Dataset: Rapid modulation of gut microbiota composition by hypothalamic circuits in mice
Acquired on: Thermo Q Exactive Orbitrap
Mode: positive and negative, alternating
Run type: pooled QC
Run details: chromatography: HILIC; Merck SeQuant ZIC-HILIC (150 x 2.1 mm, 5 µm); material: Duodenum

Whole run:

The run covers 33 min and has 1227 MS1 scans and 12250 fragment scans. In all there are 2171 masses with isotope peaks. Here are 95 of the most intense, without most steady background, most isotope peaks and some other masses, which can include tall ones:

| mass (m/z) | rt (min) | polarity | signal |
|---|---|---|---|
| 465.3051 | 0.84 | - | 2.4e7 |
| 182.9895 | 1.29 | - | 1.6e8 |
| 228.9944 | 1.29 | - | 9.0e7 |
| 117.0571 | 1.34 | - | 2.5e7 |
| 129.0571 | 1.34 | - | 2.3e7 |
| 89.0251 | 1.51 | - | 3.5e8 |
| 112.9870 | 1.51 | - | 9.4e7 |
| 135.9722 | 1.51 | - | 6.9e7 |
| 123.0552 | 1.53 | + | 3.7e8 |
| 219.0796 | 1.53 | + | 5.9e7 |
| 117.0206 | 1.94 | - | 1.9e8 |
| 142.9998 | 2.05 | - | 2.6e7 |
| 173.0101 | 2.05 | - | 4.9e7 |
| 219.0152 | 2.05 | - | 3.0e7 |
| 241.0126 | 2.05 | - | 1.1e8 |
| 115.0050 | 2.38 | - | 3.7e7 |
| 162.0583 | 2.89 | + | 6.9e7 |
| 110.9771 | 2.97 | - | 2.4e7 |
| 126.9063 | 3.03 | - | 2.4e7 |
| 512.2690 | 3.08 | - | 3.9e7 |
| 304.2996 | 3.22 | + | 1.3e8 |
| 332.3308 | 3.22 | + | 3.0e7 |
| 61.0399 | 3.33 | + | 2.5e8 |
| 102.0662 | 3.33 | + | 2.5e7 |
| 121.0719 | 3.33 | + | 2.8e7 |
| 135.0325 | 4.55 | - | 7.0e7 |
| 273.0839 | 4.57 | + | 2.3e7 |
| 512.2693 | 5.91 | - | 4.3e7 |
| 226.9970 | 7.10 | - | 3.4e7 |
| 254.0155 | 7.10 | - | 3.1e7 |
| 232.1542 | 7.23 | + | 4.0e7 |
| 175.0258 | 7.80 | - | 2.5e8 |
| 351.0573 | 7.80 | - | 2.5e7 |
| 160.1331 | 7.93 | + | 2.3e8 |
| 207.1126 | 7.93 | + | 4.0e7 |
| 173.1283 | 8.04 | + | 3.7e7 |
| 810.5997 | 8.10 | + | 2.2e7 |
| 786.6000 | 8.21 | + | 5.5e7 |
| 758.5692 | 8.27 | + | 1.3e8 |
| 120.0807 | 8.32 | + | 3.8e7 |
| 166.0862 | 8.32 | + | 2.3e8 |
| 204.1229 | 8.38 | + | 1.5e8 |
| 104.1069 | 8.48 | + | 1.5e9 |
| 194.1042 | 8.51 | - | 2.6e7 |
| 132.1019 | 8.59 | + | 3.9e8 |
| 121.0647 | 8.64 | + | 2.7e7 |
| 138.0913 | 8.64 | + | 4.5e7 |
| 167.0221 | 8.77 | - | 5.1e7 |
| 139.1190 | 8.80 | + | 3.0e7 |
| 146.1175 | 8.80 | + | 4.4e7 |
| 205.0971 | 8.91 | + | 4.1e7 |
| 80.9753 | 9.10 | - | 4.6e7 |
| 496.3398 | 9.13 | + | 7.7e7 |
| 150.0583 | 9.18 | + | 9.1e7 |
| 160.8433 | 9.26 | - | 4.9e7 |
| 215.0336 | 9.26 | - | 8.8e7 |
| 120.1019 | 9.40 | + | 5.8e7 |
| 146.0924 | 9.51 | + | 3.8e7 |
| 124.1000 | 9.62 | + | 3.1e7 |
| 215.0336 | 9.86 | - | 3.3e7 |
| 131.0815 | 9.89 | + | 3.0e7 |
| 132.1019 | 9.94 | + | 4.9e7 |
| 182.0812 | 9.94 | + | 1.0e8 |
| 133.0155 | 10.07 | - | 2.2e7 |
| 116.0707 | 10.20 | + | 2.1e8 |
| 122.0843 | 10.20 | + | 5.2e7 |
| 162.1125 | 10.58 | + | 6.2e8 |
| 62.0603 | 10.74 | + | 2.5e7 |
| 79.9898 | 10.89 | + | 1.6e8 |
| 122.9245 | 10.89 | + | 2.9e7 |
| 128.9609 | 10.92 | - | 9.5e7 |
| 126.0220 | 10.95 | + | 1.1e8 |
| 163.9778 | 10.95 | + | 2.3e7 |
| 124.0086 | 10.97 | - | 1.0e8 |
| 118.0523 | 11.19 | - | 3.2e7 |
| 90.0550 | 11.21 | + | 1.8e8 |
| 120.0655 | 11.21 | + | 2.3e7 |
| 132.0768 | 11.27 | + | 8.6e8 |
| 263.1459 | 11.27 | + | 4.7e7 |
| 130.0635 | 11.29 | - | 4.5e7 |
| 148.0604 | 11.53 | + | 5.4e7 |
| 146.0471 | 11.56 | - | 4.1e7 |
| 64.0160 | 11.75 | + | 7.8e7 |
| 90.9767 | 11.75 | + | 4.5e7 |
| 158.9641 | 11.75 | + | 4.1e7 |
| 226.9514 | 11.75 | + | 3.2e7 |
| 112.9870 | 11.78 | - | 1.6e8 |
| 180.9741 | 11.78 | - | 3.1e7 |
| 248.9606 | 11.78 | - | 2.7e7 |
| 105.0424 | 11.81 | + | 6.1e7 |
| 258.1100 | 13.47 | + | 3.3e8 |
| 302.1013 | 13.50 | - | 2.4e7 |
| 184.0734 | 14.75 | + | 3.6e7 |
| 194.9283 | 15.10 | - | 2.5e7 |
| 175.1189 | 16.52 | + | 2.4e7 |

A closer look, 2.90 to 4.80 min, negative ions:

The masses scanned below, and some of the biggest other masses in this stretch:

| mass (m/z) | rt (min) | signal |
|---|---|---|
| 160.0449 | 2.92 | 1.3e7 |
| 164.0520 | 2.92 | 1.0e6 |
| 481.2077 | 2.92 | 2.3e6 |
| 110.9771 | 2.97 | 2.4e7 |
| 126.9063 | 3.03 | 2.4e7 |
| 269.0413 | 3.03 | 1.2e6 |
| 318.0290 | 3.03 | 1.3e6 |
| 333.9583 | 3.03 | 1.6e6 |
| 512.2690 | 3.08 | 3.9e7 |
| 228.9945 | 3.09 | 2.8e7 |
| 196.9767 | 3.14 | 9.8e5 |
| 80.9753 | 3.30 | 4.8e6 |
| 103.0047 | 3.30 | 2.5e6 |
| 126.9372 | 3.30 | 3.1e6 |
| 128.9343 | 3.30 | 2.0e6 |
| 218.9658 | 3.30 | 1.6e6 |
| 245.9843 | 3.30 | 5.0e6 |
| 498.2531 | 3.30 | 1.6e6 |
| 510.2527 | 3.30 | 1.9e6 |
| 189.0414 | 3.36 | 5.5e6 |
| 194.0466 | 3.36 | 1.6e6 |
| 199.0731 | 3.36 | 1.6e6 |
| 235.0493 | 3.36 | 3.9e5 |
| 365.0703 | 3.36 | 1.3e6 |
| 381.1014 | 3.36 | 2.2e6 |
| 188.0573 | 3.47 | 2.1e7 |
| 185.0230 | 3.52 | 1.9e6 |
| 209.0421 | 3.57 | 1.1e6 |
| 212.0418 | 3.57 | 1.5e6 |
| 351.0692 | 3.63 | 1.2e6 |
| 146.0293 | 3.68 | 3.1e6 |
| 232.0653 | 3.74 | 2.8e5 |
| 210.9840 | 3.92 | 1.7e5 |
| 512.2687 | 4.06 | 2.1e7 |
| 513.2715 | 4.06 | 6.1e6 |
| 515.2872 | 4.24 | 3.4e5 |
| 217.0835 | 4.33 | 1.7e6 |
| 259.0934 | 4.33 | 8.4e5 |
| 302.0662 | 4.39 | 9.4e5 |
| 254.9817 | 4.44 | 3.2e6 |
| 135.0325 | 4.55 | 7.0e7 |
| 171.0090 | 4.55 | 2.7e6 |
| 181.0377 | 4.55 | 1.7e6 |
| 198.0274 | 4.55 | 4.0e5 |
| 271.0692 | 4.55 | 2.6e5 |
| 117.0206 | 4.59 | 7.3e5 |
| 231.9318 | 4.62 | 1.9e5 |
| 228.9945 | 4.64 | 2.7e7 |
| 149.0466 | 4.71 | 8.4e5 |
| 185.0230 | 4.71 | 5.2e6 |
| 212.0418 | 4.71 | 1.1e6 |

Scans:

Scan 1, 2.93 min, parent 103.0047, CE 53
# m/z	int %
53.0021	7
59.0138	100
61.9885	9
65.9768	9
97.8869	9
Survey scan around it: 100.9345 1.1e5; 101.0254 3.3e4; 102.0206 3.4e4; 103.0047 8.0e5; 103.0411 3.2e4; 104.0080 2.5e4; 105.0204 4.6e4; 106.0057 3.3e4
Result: Losses from the precursor: CO2 to 59.0138.

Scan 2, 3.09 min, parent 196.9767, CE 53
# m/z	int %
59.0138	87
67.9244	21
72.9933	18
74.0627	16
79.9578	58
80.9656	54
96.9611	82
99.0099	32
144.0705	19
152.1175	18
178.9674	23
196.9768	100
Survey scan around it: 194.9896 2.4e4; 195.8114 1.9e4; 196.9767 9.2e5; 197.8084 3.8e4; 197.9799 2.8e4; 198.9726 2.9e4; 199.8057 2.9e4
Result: Losses from the precursor: H2O to 178.9674.

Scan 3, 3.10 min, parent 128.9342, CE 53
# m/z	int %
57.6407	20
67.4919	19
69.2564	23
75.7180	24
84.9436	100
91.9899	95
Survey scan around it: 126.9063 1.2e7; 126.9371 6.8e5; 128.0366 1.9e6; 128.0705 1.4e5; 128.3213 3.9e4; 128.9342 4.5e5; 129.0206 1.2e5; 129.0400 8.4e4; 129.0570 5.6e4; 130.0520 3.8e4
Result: Reads as inorganic or metal-containing ion. A better scan would help confirm this. Estimated probability 0.78.

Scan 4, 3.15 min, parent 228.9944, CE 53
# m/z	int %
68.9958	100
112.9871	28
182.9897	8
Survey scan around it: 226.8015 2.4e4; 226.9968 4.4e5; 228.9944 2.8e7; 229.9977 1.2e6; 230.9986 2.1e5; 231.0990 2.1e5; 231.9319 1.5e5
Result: Best ion formula, uncertain: C4H3F6O4-. Estimated probability 0.84.
Fragment ions: 182.9897: C3HF6O2- (CH2O2 lost) | 68.9958: CF3- (C3H3F3O4 lost)

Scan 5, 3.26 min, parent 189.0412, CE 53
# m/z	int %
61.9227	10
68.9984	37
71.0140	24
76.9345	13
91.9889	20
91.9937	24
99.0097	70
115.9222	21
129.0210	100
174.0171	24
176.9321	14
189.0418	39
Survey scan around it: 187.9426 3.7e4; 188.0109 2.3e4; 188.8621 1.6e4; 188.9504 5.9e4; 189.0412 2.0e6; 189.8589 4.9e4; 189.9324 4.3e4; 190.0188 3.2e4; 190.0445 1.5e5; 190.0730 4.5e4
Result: Losses from the precursor: C2H4O2 to 129.0210.

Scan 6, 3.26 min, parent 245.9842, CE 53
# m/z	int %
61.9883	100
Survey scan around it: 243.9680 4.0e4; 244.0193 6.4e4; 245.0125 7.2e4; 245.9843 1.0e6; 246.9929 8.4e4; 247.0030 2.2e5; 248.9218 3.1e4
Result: Ranked ion formulas (unconfirmed): C4H9NO7PS-, score 0.15.

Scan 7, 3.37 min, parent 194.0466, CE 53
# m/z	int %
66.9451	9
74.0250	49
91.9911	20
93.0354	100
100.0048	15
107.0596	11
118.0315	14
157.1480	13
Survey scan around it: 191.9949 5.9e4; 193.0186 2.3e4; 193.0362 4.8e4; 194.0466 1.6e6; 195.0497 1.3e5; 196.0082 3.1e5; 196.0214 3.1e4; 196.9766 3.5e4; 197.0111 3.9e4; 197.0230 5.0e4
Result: Best structure, with high confidence: 4-Hydroxyhippuric acid, O=C(O)CNC(=O)c1ccc(O)cc1 (C9H9NO4, [M-H]-). Estimated probability 0.91. Likely class: Carboxylic acids and derivatives.
Fragment ions: 100.0048: C3H2NO3- (C6H6O lost) | 93.0354: C6H5O- from *c1ccc(O)cc1 | 74.0250: C2H4NO2- glycinate
Possible structures for C9H9NO4 [M-H]- (probability): 4-Hydroxyhippuric acid, O=C(O)CNC(=O)c1ccc(O)cc1: 0.91 | none of these: 0.09

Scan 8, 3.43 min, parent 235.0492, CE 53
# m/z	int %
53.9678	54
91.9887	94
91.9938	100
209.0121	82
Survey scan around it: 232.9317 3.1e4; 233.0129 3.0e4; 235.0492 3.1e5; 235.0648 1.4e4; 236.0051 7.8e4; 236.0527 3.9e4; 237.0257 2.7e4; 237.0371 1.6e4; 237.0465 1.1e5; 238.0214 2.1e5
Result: Best ion formula, uncertain: C8H12ClN2O4-. Another ion of the same compound would help confirm this. Much of the strong signal is not assigned to this ion.

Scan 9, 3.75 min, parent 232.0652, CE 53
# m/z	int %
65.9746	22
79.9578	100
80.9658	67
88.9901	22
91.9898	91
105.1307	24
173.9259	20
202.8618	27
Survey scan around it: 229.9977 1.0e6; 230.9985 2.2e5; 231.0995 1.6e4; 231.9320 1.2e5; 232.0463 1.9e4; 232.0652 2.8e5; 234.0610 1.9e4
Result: Best ion formula, uncertain: C9H14NO4S-. Estimated probability 0.64.
Fragment ions: 80.9658: HO3S- (C9H13NO lost)

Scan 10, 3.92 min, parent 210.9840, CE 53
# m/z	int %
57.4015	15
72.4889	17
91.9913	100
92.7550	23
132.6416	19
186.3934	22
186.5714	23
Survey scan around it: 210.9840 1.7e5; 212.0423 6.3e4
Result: Best ion formula, uncertain: C4HF6O3-. Another ion of the same compound would help confirm this. Much of the strong signal is not assigned to this ion.

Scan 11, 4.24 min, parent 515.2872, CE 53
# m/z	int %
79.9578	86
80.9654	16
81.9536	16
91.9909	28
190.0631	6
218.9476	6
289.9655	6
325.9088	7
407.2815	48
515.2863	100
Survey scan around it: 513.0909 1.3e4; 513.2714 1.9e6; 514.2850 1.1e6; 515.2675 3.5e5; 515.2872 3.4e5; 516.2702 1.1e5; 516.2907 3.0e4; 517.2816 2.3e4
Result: Ranked ion formulas (unconfirmed): C27H47O5S2-, score 0.09. The spectrum may be mixed.

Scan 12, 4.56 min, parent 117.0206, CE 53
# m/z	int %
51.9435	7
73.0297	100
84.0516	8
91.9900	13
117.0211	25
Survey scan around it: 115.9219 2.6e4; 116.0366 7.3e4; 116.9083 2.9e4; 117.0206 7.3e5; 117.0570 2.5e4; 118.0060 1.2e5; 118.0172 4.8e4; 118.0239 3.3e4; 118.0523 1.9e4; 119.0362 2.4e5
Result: Best ion formula, uncertain: C5HN4-. Another ion of the same compound would help confirm this.

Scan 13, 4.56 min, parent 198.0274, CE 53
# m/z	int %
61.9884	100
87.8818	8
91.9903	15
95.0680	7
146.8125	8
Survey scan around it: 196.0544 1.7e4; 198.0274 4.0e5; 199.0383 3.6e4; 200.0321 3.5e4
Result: Unknown.

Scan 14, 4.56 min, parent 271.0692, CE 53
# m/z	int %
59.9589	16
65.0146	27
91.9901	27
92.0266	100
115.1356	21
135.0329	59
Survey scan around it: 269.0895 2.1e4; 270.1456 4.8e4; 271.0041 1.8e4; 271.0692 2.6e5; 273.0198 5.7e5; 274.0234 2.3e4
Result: Possibly a dimer of the ion at 135.0329. Ranked ion formulas (unconfirmed): C12H10F3N2O2-, score 0.10.

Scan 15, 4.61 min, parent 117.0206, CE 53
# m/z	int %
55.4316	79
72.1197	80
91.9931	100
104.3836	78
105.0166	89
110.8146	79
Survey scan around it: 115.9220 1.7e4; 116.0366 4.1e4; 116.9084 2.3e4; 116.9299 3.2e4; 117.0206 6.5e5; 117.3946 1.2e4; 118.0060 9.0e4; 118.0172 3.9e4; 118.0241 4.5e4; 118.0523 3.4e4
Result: Best ion formula, uncertain: C5HN4-. Another ion of the same compound would help confirm this. Much of the strong signal is not assigned to this ion.

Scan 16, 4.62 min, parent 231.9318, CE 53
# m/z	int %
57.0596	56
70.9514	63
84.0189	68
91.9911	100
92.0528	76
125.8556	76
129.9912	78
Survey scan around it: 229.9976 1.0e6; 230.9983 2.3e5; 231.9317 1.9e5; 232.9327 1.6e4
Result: Reads as inorganic or metal-containing ion. A better scan would help confirm this. Estimated probability 0.78.

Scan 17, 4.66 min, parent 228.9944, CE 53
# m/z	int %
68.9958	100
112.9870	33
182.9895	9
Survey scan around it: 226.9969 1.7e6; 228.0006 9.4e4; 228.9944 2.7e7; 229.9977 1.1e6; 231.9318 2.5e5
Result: The ion is C4H3F6O4-. Estimated probability 0.99. Likely class: Organooxygen compounds.
Fragment ions: 182.9895: C3HF6O2- (CH2O2 lost) | 68.9958: CF3- (C3H3F3O4 lost)

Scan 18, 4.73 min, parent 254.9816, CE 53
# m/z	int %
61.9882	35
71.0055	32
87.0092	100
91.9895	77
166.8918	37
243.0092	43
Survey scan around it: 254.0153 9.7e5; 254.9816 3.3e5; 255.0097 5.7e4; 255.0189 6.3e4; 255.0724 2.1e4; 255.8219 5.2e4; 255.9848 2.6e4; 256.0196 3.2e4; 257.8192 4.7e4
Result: The ion is C6H7O9S-. A better scan would help confirm this. Estimated probability 0.97.
Fragment ions: 87.0092: C3H3O3- (C3H4O6S lost)

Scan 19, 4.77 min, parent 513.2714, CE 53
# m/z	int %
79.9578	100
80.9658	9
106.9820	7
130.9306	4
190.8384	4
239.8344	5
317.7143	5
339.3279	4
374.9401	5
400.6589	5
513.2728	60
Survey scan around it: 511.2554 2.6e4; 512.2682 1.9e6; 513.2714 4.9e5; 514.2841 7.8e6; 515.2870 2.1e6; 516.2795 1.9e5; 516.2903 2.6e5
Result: Likely formula C26H43NO7S ([M-H]-, ion C26H42NO7S-). Estimated probability 0.82. Likely class: Steroids and steroid derivatives. What was isolated is the M+1 isotope of that ion.

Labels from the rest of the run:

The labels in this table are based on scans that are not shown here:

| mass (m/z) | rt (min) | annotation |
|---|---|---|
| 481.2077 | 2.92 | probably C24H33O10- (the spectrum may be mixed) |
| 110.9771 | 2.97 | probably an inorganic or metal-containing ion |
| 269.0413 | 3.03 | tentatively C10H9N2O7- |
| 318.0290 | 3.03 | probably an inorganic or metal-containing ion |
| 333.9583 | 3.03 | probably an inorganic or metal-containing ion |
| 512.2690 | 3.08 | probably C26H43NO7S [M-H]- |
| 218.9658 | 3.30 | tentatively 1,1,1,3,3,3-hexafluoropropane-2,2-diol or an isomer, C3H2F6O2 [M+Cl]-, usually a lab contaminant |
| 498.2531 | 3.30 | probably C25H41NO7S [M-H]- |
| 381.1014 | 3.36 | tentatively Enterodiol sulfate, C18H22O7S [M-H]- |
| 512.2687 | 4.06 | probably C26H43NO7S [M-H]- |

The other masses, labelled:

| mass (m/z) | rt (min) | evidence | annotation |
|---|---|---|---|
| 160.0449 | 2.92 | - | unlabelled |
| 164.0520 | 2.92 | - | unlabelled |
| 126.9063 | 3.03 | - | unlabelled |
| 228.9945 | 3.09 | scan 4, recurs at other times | tentatively C4H3F6O4- (perhaps background, or a peak's tail) |
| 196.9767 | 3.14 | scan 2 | unlabelled |
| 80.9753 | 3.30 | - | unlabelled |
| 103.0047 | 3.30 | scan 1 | unlabelled |
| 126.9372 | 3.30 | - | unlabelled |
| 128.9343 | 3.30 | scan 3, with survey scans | probably an isotope peak of 126.9372 |
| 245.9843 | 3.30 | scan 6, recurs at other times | unlabelled (perhaps background, or a peak's tail) |
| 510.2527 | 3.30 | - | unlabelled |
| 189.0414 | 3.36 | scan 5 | unlabelled |
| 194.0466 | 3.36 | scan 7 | 4-Hydroxyhippuric acid, C9H9NO4 [M-H]- |
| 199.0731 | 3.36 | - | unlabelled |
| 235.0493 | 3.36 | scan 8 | tentatively C8H12ClN2O4- (the spectrum may be mixed) |
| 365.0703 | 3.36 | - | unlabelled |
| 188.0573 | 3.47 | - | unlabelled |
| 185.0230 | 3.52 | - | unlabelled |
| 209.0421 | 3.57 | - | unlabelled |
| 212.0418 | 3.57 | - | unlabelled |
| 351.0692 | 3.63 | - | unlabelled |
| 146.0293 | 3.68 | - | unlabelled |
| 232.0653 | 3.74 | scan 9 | tentatively C9H14NO4S- |
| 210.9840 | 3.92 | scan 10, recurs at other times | tentatively C4HF6O3- (the spectrum may be mixed) (perhaps background, or a peak's tail) |
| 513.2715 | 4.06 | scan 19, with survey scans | probably an isotope peak of 512.2687 |
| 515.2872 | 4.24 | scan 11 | unlabelled |
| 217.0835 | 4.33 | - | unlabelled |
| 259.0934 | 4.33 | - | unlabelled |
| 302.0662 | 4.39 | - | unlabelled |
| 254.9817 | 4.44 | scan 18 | probably C6H7O9S- |
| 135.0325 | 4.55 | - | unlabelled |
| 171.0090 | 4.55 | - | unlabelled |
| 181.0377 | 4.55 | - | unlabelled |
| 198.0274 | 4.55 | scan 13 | unlabelled |
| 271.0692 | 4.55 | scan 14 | unlabelled |
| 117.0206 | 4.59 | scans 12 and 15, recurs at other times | tentatively C5HN4- (perhaps background, or a peak's tail) |
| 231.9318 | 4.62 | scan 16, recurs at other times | probably an inorganic or metal-containing ion (perhaps background, or a peak's tail) |
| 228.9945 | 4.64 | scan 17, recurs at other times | C4H3F6O4- (perhaps background, or a peak's tail) |
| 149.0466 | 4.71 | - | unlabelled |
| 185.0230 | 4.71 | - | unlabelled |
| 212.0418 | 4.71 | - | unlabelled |